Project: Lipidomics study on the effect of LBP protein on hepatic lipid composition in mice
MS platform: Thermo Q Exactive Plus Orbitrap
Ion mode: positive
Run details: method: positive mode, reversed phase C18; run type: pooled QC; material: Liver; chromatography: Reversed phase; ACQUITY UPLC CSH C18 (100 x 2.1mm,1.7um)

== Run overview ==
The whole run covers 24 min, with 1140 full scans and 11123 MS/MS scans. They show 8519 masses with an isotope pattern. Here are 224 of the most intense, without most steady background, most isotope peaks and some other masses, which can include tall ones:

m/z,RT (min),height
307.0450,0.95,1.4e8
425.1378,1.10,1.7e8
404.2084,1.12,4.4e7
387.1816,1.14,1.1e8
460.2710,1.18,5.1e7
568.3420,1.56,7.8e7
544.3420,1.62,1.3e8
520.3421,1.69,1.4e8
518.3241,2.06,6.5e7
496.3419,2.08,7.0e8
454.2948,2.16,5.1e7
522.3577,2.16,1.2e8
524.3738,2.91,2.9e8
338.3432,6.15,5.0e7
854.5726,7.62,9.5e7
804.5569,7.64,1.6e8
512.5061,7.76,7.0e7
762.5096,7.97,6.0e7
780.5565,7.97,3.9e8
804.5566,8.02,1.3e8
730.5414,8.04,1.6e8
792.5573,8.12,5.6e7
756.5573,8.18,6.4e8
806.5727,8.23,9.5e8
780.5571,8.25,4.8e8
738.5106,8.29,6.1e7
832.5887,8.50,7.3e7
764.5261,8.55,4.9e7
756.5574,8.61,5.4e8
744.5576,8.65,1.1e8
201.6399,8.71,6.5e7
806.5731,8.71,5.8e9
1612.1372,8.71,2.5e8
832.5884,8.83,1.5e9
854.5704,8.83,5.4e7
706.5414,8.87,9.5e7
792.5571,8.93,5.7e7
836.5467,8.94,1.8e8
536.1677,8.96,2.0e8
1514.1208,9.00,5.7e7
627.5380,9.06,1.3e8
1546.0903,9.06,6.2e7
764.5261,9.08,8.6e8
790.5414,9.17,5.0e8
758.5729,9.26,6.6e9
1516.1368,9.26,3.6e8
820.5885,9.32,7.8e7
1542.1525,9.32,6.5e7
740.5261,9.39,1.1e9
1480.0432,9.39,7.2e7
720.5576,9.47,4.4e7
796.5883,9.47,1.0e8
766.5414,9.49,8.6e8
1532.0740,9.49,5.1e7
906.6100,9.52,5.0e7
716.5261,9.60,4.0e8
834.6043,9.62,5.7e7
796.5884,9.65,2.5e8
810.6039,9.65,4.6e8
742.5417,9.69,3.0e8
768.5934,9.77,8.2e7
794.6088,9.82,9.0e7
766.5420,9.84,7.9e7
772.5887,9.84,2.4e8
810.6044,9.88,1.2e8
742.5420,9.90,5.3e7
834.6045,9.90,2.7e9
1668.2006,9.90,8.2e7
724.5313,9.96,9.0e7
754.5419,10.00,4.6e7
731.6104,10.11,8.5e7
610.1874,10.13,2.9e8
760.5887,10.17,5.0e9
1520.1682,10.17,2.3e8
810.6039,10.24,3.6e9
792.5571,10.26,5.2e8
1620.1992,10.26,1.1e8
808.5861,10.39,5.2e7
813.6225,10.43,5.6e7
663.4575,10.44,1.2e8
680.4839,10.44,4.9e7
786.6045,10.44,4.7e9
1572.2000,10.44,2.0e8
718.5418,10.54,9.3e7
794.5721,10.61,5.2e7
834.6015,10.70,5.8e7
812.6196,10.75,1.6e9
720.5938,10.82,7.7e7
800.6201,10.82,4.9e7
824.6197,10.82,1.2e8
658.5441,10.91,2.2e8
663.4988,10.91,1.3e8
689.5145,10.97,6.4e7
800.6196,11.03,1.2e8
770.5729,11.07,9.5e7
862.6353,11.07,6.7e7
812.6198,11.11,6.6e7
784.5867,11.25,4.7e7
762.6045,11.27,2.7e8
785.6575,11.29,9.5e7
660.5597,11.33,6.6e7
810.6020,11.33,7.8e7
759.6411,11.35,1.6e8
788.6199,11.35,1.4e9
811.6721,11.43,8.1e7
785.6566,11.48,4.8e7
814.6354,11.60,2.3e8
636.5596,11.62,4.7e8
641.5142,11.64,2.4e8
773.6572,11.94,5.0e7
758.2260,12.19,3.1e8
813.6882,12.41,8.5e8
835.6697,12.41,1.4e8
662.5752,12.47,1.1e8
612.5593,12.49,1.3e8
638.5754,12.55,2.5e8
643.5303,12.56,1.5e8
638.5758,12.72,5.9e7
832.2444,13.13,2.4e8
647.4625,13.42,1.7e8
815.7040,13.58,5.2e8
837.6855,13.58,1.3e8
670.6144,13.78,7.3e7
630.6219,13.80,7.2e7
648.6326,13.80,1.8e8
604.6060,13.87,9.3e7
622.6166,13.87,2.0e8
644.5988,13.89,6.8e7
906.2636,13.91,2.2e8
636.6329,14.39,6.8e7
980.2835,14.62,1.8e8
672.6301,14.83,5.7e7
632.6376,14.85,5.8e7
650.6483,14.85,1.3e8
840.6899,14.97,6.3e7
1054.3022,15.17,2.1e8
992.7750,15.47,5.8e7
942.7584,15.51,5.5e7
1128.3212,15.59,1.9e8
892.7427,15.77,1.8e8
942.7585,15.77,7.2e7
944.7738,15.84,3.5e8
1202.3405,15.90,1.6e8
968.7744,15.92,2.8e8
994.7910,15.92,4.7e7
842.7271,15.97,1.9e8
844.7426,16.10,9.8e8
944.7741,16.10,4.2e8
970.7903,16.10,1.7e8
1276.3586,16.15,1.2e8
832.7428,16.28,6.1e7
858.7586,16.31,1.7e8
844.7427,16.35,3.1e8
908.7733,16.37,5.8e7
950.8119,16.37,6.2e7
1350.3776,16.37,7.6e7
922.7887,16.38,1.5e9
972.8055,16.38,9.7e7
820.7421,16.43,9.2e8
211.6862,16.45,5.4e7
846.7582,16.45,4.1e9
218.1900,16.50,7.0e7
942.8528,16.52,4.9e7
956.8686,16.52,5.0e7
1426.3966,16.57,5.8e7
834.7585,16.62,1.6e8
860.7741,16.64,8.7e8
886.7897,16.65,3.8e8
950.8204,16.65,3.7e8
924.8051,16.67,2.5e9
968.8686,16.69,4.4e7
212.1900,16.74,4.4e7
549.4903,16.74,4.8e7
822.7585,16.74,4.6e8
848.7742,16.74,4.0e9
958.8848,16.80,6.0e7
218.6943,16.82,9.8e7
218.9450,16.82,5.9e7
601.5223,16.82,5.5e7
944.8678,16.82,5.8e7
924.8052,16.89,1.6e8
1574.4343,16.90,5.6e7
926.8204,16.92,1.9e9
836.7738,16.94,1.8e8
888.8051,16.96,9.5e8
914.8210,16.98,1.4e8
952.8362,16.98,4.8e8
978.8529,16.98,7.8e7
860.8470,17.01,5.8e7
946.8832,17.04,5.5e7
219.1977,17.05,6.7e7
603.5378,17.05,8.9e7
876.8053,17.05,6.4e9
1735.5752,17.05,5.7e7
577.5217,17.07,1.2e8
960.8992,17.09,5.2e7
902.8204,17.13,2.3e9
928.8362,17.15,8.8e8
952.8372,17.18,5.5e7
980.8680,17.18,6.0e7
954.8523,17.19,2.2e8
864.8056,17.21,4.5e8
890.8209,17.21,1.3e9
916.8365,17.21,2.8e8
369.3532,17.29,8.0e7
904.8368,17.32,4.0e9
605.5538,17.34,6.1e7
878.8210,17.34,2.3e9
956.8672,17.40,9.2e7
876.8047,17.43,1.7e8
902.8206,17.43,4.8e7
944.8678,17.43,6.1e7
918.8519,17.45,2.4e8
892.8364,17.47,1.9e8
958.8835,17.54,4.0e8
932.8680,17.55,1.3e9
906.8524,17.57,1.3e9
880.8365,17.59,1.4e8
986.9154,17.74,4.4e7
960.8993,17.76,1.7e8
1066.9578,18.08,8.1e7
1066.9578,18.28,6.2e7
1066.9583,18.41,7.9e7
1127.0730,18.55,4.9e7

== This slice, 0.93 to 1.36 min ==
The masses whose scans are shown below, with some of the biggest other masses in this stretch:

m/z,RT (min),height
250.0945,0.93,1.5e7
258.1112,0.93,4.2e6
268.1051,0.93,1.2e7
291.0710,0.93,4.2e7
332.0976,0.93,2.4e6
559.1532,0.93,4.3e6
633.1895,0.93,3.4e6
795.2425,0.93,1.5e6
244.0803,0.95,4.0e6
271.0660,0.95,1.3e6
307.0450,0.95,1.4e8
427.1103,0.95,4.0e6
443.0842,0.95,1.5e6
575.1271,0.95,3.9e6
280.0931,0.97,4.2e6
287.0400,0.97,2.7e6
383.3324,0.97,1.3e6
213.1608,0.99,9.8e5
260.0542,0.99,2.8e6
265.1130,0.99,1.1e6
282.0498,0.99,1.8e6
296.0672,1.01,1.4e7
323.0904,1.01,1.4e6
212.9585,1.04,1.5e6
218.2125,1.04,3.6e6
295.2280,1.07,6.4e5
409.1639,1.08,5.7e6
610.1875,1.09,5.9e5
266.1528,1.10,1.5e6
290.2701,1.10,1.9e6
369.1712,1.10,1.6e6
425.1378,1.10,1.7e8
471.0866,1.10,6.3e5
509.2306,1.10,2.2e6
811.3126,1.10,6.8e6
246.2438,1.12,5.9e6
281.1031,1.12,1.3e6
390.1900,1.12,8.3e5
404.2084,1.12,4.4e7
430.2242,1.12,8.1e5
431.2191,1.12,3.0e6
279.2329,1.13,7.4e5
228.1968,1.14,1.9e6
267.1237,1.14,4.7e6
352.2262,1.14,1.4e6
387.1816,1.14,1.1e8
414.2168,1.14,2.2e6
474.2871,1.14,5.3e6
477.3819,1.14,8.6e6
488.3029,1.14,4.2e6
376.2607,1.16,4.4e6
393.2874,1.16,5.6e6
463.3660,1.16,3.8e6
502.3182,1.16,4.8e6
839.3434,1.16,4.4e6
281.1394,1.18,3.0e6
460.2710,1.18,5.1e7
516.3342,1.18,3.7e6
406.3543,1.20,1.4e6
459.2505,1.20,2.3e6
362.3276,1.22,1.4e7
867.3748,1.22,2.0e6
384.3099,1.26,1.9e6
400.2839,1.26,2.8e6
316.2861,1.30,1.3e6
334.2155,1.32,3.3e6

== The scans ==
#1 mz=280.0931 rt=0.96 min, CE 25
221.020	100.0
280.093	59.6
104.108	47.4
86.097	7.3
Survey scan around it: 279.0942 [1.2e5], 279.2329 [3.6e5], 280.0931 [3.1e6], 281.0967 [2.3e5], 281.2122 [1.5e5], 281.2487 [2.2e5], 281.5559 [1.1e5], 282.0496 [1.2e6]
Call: Best structure, with high confidence: Glycero-3-phosphocholine, C[N+](C)(C)CCOP(=O)([O-])OCC(O)CO (C8H20NO6P, [M+Na]+). (p = 0.98). Class: Glycerophospholipids.
Assigned peaks:
  86.097 = C5H12N+ loss of C3H8NaO6P
  104.108 = C5H14NO+ choline
  221.020 = C5H11NaO6P+ from *CCOP(=O)([O-])OCC(O)CO
  280.093 = C8H20NNaO6P+ (precursor)
Chance of each structure for C8H20NO6P [M+Na]+:
  0.98 Glycero-3-phosphocholine, C[N+](C)(C)CCOP(=O)([O-])OCC(O)CO
  0.02 other

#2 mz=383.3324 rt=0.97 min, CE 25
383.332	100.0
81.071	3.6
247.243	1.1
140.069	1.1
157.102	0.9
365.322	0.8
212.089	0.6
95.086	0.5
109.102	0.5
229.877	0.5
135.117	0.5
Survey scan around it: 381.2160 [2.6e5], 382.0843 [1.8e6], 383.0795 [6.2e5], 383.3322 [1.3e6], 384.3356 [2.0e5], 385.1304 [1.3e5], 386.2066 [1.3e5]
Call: Ion C27H43O+, likely [M+H]+ of C27H42O; structure open. (p = 0.79). Class: Steroids and steroid derivatives.
Assigned peaks:
  81.071 = C6H9+
  95.086 = C7H11+
  109.102 = C8H13+
  157.102 = C12H13+
  365.322 = C27H41+ loss of H2O
  383.332 = C27H43O+ (precursor)
Chance of each structure:
  0.51 3,5-cholestadien-7-one, CC(C)CCCC(C)C1CCC2C3C(=O)C=C4C=CCCC4(C)C3CCC12C as [M+H]+
  0.13 CC(C)CCCC(C)C1CCC2C3=CC=C4CC(=O)CCC4(C)C3CCC21C as [M+H]+
  0.04 7-Oxocholesterol, CC(C)CCCC(C)C1CCC2C3C(=O)C=C4CC(O)CCC4(C)C3CCC12C as [M+H-H2O]+
  0.04 CC(C)CCCC(C)C1CCC2C3C(C=O)=C4C=CCCC4(C)C3CCC12C as [M+H]+
  0.28 other

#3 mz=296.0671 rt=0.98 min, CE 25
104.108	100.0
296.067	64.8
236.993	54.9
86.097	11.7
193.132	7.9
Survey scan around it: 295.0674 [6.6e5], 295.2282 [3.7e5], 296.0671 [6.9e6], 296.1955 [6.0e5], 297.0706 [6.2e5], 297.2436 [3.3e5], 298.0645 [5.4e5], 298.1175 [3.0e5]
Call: Likely Glycero-3-phosphocholine, C[N+](C)(C)CCOP(=O)([O-])OCC(O)CO (C8H20NO6P, [M+K]+). (p = 0.87). Class: Glycerophospholipids.
Assigned peaks:
  86.097 = C5H12N+
  104.108 = C5H14NO+ choline
  296.067 = C8H20KNO6P+ (precursor)
Chance of each structure for C8H20NO6P [M+K]+:
  0.87 Glycero-3-phosphocholine, C[N+](C)(C)CCOP(=O)([O-])OCC(O)CO
  0.13 other

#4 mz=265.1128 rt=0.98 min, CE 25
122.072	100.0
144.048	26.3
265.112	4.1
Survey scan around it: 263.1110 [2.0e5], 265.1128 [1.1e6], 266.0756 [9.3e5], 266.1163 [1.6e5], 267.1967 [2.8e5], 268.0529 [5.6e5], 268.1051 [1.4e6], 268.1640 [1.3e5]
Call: Composition C12H17N4OS+; not identified further. (p = 1.00). Class: Diazines.
Assigned peaks:
  122.072 = C6H8N3+ loss of C6H9NOS
  144.048 = C6H10NOS+ loss of C6H7N3
  265.112 = C12H17N4OS+ (precursor)

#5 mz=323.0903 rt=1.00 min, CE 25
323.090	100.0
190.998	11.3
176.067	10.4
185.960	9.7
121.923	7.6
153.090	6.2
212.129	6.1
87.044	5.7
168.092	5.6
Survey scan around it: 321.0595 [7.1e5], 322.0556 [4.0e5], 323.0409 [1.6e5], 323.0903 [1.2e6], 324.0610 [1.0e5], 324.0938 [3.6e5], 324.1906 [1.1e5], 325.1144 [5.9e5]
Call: Ion formula probably C17H16NaO5+.

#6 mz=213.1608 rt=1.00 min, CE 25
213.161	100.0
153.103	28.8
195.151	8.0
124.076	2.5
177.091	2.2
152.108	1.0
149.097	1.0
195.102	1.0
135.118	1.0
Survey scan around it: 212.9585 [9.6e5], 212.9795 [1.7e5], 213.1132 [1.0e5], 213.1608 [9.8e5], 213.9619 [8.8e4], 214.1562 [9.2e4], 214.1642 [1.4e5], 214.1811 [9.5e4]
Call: Ion C11H21N2O2+, likely [M+H]+ of C11H20N2O2; structure open. (p = 0.88) The spectrum may be mixed.
Assigned peaks:
  124.076 = C7H10NO+ loss of C4H11NO
  153.103 = C8H13N2O+ loss of C3H8O
  195.151 = C11H19N2O+ loss of H2O
  213.161 = C11H21N2O2+ (precursor)
Chance of each structure for C11H20N2O2 [M+H]+:
  0.36 CC(O)CCN1CCCC2C(=O)NCC21
  0.05 CC(O)CCN1CCN2C(=O)CCC2C1
  0.03 CC(CO)CN1CCCC2C(=O)NCC21
  0.56 other

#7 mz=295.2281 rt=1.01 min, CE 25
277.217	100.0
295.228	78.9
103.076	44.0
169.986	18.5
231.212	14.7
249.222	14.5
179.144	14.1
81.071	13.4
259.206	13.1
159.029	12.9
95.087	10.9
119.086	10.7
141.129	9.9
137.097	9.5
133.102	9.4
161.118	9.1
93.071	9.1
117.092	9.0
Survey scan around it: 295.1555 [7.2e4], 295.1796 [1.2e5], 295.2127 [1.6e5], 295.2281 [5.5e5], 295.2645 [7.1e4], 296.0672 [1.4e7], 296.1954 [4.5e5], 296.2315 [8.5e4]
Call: Composition C18H31O3+; not identified further.

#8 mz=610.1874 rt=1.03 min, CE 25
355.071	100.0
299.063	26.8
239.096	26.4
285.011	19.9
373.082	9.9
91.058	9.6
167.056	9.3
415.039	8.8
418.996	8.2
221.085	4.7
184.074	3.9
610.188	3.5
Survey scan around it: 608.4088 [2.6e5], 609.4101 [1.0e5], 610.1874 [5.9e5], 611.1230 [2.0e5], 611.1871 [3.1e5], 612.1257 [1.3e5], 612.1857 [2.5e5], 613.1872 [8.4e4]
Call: Reads as siloxane background ion. (p = 0.95)

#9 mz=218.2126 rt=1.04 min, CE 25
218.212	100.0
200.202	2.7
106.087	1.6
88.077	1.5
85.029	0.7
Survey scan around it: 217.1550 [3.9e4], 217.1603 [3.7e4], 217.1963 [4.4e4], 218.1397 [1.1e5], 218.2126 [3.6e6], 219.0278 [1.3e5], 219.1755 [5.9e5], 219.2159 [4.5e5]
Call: Composition C12H28NO2+; not identified further. (p = 1.00).
Assigned peaks:
  200.202 = C12H26NO+ loss of H2O
  218.212 = C12H28NO2+ (precursor)

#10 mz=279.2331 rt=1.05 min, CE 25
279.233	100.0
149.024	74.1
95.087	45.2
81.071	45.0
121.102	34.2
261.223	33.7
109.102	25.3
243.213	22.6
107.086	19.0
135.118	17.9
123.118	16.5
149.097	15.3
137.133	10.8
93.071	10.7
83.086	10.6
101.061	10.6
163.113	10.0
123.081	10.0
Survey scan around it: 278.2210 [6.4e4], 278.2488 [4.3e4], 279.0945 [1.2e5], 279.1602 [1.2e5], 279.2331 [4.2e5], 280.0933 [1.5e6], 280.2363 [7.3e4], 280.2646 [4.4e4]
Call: Composition C18H31O2+; not identified further. (p = 1.00). Class: Fatty Acyls.
Assigned peaks:
  81.071 = C6H9+ loss of C12H22O2
  83.086 = C6H11+ loss of C12H20O2
  93.071 = C7H9+ loss of C11H22O2
  95.087 = C7H11+ loss of C11H20O2
  101.061 = C5H9O2+ loss of C13H22
  107.086 = C8H11+ loss of C10H20O2
  109.102 = C8H13+ loss of C10H18O2
  121.102 = C9H13+ loss of C9H18O2
  123.081 = C8H11O+ loss of C10H20O
  123.118 = C9H15+ loss of C9H16O2
  135.118 = C10H15+ loss of C8H16O2
  137.133 = C10H17+ loss of C8H14O2
  149.097 = C10H13O+ loss of C8H18O
  163.113 = C11H15O+ loss of C7H16O
  243.213 = C18H27+ loss of 2 H2O
  261.223 = C18H29O+ loss of H2O
  279.233 = C18H31O2+ (precursor)

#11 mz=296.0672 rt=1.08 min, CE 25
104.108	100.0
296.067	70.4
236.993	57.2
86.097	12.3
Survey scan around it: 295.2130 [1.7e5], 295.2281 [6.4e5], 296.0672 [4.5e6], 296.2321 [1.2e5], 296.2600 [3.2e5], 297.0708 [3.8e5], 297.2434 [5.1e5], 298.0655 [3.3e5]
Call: Best structure, with high confidence: Glycero-3-phosphocholine, C[N+](C)(C)CCOP(=O)([O-])OCC(O)CO (C8H20NO6P, [M+K]+). (p = 0.95).
Assigned peaks:
  86.097 = C5H12N+
  104.108 = C5H14NO+ choline
  296.067 = C8H20KNO6P+ (precursor)
Chance of each structure for C8H20NO6P [M+K]+:
  0.95 Glycero-3-phosphocholine, C[N+](C)(C)CCOP(=O)([O-])OCC(O)CO
  0.05 other

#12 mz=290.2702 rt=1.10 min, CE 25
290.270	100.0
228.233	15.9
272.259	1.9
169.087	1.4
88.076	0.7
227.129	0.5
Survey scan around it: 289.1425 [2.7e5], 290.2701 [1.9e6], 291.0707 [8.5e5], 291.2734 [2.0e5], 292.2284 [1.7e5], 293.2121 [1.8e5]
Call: Composition C16H36NO3+; not identified further. (p = 0.94).
Assigned peaks:
  88.076 = C4H10NO+
  228.233 = C14H30NO+ loss of C2H6O2
  290.270 = C16H36NO3+ (precursor)
Chance of each structure:
  0.05 3-[2-hydroxydodecyl(methyl)amino]propane-1,2-diol, CCCCCCCCCCC(O)CN(C)CC(O)CO as [M+H]+
  0.04 2-[decyl-[2-(2-hydroxyethoxy)ethyl]amino]ethanol, CCCCCCCCCCN(CCO)CCOCCO as [M+H]+
  0.04 decyl-tris(2-hydroxyethyl)azanium, CCCCCCCCCC[N+](CCO)(CCO)CCO as [M]+
  0.87 other

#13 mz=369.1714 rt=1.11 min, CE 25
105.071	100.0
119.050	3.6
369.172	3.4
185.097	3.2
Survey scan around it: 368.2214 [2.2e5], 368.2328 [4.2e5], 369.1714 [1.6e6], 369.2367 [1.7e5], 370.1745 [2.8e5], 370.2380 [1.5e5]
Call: Composition C22H25O5+; not identified further. (p = 0.94).
Assigned peaks:
  105.071 = C8H9+
  369.172 = C22H25O5+ (precursor)

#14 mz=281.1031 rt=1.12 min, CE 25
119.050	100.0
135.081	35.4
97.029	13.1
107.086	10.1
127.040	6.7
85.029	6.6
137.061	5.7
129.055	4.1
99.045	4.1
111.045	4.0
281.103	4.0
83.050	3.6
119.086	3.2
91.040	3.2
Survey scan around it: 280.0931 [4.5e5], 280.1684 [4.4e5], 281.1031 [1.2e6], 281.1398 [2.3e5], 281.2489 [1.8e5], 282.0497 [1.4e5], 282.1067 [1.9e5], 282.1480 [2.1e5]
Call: Composition C14H17O6+; not identified further. (p = 0.99).
Assigned peaks:
  85.029 = C4H5O2+ loss of C10H12O4
  97.029 = C5H5O2+ loss of C9H12O4
  99.045 = C5H7O2+ loss of C9H10O4
  107.086 = C8H11+ loss of C6H6O6
  119.050 = C8H7O+ loss of C6H10O5
  127.040 = C6H7O3+ loss of C8H10O3
  129.055 = C6H9O3+ loss of C8H8O3
  135.081 = C9H11O+ loss of C5H6O5
  137.061 = C8H9O2+ loss of C6H8O4
  281.103 = C14H17O6+ (precursor)

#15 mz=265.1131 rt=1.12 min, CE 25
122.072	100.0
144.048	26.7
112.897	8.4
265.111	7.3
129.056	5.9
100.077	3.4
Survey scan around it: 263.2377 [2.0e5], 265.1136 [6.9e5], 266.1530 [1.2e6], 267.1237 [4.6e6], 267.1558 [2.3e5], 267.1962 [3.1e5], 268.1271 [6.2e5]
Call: Composition C12H17N4OS+; not identified further. (p = 1.00).
Assigned peaks:
  122.072 = C6H8N3+ loss of C6H9NOS
  144.048 = C6H10NOS+ loss of C6H7N3
  265.111 = C12H17N4OS+ (precursor)

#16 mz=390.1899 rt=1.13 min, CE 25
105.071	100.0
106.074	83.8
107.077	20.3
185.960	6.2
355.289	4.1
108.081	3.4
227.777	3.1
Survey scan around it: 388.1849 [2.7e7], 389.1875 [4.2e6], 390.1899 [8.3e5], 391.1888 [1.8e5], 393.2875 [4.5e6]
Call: Candidate ion formulas, none certain: C17H32N3O3S2+ 0.11. Small ions: 105.071 C8H9+.

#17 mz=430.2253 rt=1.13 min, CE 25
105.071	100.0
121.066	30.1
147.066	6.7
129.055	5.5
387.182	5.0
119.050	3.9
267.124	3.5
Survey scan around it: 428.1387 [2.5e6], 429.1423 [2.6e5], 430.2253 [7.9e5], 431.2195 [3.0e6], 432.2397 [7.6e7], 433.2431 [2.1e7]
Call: Candidate ion formulas, none certain: C24H32NO6+ 0.61. Under C24H32NO6+: assigned ions: 387.182 C22H27O6+, 147.066 C6H11O4+, 129.055 C6H9O3+, 121.066 C8H9O+, 105.071 C8H9+.

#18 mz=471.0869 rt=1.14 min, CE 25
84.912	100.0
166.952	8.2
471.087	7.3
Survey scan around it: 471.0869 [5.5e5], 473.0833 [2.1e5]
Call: Reads as inorganic or metal-containing ion. (p = 0.65)

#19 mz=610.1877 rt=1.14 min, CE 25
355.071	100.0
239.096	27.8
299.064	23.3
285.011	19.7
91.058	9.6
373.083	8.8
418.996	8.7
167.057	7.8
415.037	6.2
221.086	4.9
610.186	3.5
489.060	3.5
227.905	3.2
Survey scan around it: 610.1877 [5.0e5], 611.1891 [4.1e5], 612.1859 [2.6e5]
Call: Reads as siloxane background ion. (p = 0.95)

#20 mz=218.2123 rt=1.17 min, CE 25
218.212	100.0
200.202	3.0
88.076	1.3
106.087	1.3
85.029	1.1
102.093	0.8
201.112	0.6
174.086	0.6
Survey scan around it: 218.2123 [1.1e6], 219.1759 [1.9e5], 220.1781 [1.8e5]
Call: Composition C12H28NO2+; not identified further. (p = 1.00).
Assigned peaks:
  200.202 = C12H26NO+ loss of H2O
  218.212 = C12H28NO2+ (precursor)

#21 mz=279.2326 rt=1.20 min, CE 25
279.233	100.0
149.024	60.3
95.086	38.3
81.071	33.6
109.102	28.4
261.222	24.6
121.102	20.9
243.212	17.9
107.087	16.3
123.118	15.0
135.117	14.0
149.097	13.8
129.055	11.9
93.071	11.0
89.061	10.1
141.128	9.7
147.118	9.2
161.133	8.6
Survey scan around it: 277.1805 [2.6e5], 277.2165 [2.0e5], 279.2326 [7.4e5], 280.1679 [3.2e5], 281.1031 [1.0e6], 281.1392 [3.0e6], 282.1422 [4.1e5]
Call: Composition C18H31O2+; not identified further. (p = 1.00). Class: Fatty Acyls.
Assigned peaks:
  81.071 = C6H9+ loss of C12H22O2
  93.071 = C7H9+ loss of C11H22O2
  95.086 = C7H11+ loss of C11H20O2
  107.087 = C8H11+ loss of C10H20O2
  109.102 = C8H13+ loss of C10H18O2
  121.102 = C9H13+ loss of C9H18O2
  123.118 = C9H15+ loss of C9H16O2
  135.117 = C10H15+ loss of C8H16O2
  141.128 = C9H17O+ loss of C9H14O
  147.118 = C11H15+ loss of C7H16O2
  149.097 = C10H13O+ loss of C8H18O
  161.133 = C12H17+ loss of C6H14O2
  243.212 = C18H27+ loss of 2 H2O
  279.233 = C18H31O2+ (precursor)

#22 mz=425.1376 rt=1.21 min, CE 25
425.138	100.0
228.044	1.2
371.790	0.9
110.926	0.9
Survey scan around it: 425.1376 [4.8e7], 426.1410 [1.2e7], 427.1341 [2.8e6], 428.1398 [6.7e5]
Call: Composition C22H26KO6+; not identified further. This ion alone may not settle the call.

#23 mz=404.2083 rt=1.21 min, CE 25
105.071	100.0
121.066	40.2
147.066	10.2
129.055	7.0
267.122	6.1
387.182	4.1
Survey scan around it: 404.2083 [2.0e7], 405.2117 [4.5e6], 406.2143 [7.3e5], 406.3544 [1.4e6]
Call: Appears at about the same time as scan 22, and together they fit one molecule, C22H26O6, as [M+K]+ there and [M+NH4]+ here. The ion is then C22H30NO6+.
Assigned peaks:
  105.071 = C8H9+
  121.066 = C8H9O+
  129.055 = C6H9O3+
  147.066 = C6H11O4+
Chance of each structure for C22H26O6 [M+NH4]+:
  0.47 Cc1ccc(C2OC3COC(c4ccc(C)cc4)OC3C(C(O)CO)O2)cc1
  0.09 Cc1ccc(C2OCC(C(O)C(O)C3COC(c4ccc(C)cc4)O3)O2)cc1
  0.04 Cc1ccccc1C1OC2COC(c3ccccc3C)OC2C(C(O)CO)O1
  0.03 Cc1ccc(C2OCC(C3OC(c4ccc(C)cc4)OC3C(O)CO)O2)cc1
  0.37 other

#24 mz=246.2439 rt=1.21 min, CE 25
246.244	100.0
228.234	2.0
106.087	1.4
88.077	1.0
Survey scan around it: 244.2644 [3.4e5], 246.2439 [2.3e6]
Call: Composition C14H32NO2+; not identified further. (p = 1.00).
Assigned peaks:
  228.234 = C14H30NO+ loss of H2O
  246.244 = C14H32NO2+ (precursor)

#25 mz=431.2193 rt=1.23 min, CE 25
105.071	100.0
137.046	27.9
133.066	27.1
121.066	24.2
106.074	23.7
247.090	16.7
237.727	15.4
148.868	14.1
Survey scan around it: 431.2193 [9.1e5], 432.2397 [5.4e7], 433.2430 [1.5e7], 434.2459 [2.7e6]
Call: Candidate ion formulas, none certain: C23H31N2O6+ 0.36. Small ions: 121.066 C8H9O+, 105.071 C8H9+.

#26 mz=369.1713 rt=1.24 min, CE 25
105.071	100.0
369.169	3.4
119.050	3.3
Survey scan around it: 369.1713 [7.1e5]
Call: Composition C22H25O5+; not identified further. (p = 0.94).
Assigned peaks:
  105.071 = C8H9+
  369.169 = C22H25O5+ (precursor)

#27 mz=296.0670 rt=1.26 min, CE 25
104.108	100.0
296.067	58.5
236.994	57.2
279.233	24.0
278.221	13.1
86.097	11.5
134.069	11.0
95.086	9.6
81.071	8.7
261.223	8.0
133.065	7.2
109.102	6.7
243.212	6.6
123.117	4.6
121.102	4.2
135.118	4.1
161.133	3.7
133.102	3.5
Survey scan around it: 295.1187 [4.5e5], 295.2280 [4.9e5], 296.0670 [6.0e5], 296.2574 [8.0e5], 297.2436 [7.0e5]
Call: Likely Glycero-3-phosphocholine, C[N+](C)(C)CCOP(=O)([O-])OCC(O)CO (C8H20NO6P, [M+K]+). (p = 0.86) Class: Glycerophospholipids. The spectrum may be mixed.
Assigned peaks:
  81.071 = C6H9+
  86.097 = C5H12N+
  95.086 = C7H11+
  104.108 = C5H14NO+ choline
  109.102 = C8H13+
  236.994 = C5H11KO6P+ from *CCOP(=O)([O-])OCC(O)CO
  296.067 = C8H20KNO6P+ (precursor)
Chance of each structure for C8H20NO6P [M+K]+:
  0.86 Glycero-3-phosphocholine, C[N+](C)(C)CCOP(=O)([O-])OCC(O)CO
  0.14 other

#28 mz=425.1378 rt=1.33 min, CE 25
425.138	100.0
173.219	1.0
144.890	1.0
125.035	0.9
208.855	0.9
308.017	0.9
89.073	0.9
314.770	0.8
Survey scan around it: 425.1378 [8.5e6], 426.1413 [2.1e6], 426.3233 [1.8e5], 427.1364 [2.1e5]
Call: Elutes with scan 23, and the two masses fit one molecule, C22H26O6, as [M+NH4]+ there and [M+K]+ here. The ion is then C22H26KO6+.

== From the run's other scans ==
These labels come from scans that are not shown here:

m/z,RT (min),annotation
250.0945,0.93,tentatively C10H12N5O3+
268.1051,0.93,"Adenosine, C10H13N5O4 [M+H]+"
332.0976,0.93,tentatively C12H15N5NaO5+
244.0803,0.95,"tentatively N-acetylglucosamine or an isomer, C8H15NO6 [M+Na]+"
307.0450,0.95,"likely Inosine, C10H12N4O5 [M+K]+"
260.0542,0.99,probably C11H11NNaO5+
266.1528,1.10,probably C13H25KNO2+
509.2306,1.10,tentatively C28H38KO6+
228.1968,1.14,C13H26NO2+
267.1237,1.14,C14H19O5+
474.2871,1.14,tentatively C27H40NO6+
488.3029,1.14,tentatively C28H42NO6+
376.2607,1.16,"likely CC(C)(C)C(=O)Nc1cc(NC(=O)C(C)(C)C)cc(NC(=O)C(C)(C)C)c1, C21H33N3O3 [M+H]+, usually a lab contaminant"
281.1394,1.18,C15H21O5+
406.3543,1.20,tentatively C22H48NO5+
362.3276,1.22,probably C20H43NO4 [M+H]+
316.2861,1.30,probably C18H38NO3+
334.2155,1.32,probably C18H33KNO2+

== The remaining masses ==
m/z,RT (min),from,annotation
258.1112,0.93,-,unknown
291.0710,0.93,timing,probably [M+Na]+ of the molecule that gives 307.0450 (likely Inosine)
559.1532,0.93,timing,probably [2M+Na]+ of the molecule that gives 307.0450 (likely Inosine)
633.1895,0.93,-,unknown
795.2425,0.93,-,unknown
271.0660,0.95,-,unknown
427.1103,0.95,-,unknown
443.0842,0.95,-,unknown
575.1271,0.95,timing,probably [2M+K]+ of the molecule that gives 307.0450 (likely Inosine)
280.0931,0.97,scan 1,"Glycero-3-phosphocholine, C8H20NO6P [M+Na]+"
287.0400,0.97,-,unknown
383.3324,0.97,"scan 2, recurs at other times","probably C27H42O [M+H]+ (perhaps background, or a peak's tail)"
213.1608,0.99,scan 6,probably C11H20N2O2 [M+H]+ (the spectrum may be mixed)
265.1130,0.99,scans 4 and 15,C12H17N4OS+
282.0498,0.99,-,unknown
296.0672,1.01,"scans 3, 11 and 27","likely Glycero-3-phosphocholine, C8H20NO6P [M+K]+"
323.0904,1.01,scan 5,tentatively C17H16NaO5+
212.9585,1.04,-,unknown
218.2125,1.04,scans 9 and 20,C12H28NO2+
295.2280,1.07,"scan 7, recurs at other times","probably C18H31O3+ (perhaps background, or a peak's tail)"
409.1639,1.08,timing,probably [M+Na]+ of the molecule that gives 404.2084 (C22H26O6)
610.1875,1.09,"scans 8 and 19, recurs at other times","probably a siloxane background ion (perhaps background, or a peak's tail)"
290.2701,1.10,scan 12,C16H36NO3+
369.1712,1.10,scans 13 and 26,C22H25O5+
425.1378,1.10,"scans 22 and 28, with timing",probably [M+K]+ of the molecule that gives 404.2084 (C22H26O6)
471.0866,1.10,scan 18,probably an inorganic or metal-containing ion
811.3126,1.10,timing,probably [2M+K]+ of the molecule that gives 404.2084 (C22H26O6)
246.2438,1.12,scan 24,C14H32NO2+
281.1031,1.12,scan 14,C14H17O6+
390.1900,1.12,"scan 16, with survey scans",probably an isotope peak of 387.1816
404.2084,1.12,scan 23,probably C22H26O6 [M+NH4]+
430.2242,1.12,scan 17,unknown
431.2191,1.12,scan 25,unknown
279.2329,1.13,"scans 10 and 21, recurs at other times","C18H31O2+ (perhaps background, or a peak's tail)"
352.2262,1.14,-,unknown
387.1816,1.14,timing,probably [M+H]+ of the molecule that gives 404.2084 (C22H26O6)
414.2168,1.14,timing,"probably [M+K]+ of the molecule that gives 376.2607 (C21H33N3O3), usually a lab contaminant"
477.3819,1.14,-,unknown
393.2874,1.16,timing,"probably [M+NH4]+ of the molecule that gives 376.2607 (C21H33N3O3), usually a lab contaminant"
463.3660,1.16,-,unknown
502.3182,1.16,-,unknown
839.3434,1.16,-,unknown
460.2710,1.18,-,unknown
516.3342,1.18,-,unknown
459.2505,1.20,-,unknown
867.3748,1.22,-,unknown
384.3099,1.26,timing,probably [M+Na]+ of the molecule that gives 362.3276 (C20H43NO4)
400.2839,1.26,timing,probably [M+K]+ of the molecule that gives 362.3276 (C20H43NO4)

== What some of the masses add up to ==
- At 0.95 min, 4 masses probably come from one molecule, likely Inosine (C10H12N4O5): 307.0450 [M+K]+, 291.0710 [M+Na]+, 559.1532 [2M+Na]+ and 575.1271 [2M+K]+.
- At 1.12 min, 5 masses probably come from one molecule, C22H26O6: 404.2084 [M+NH4]+, 387.1816 [M+H]+, 409.1639 [M+Na]+, 425.1378 [M+K]+ and 811.3126 [2M+K]+.
- At 1.16 min, 3 masses probably come from one molecule, likely CC(C)(C)C(=O)Nc1cc(NC(=O)C(C)(C)C)cc(NC(=O)C(C)(C)C)c1 (C21H33N3O3), usually a lab contaminant: 376.2607 [M+H]+, 393.2874 [M+NH4]+ and 414.2168 [M+K]+.
- At 1.22 min, 3 masses probably come from one molecule, C20H43NO4: 362.3276 [M+H]+, 384.3099 [M+Na]+ and 400.2839 [M+K]+.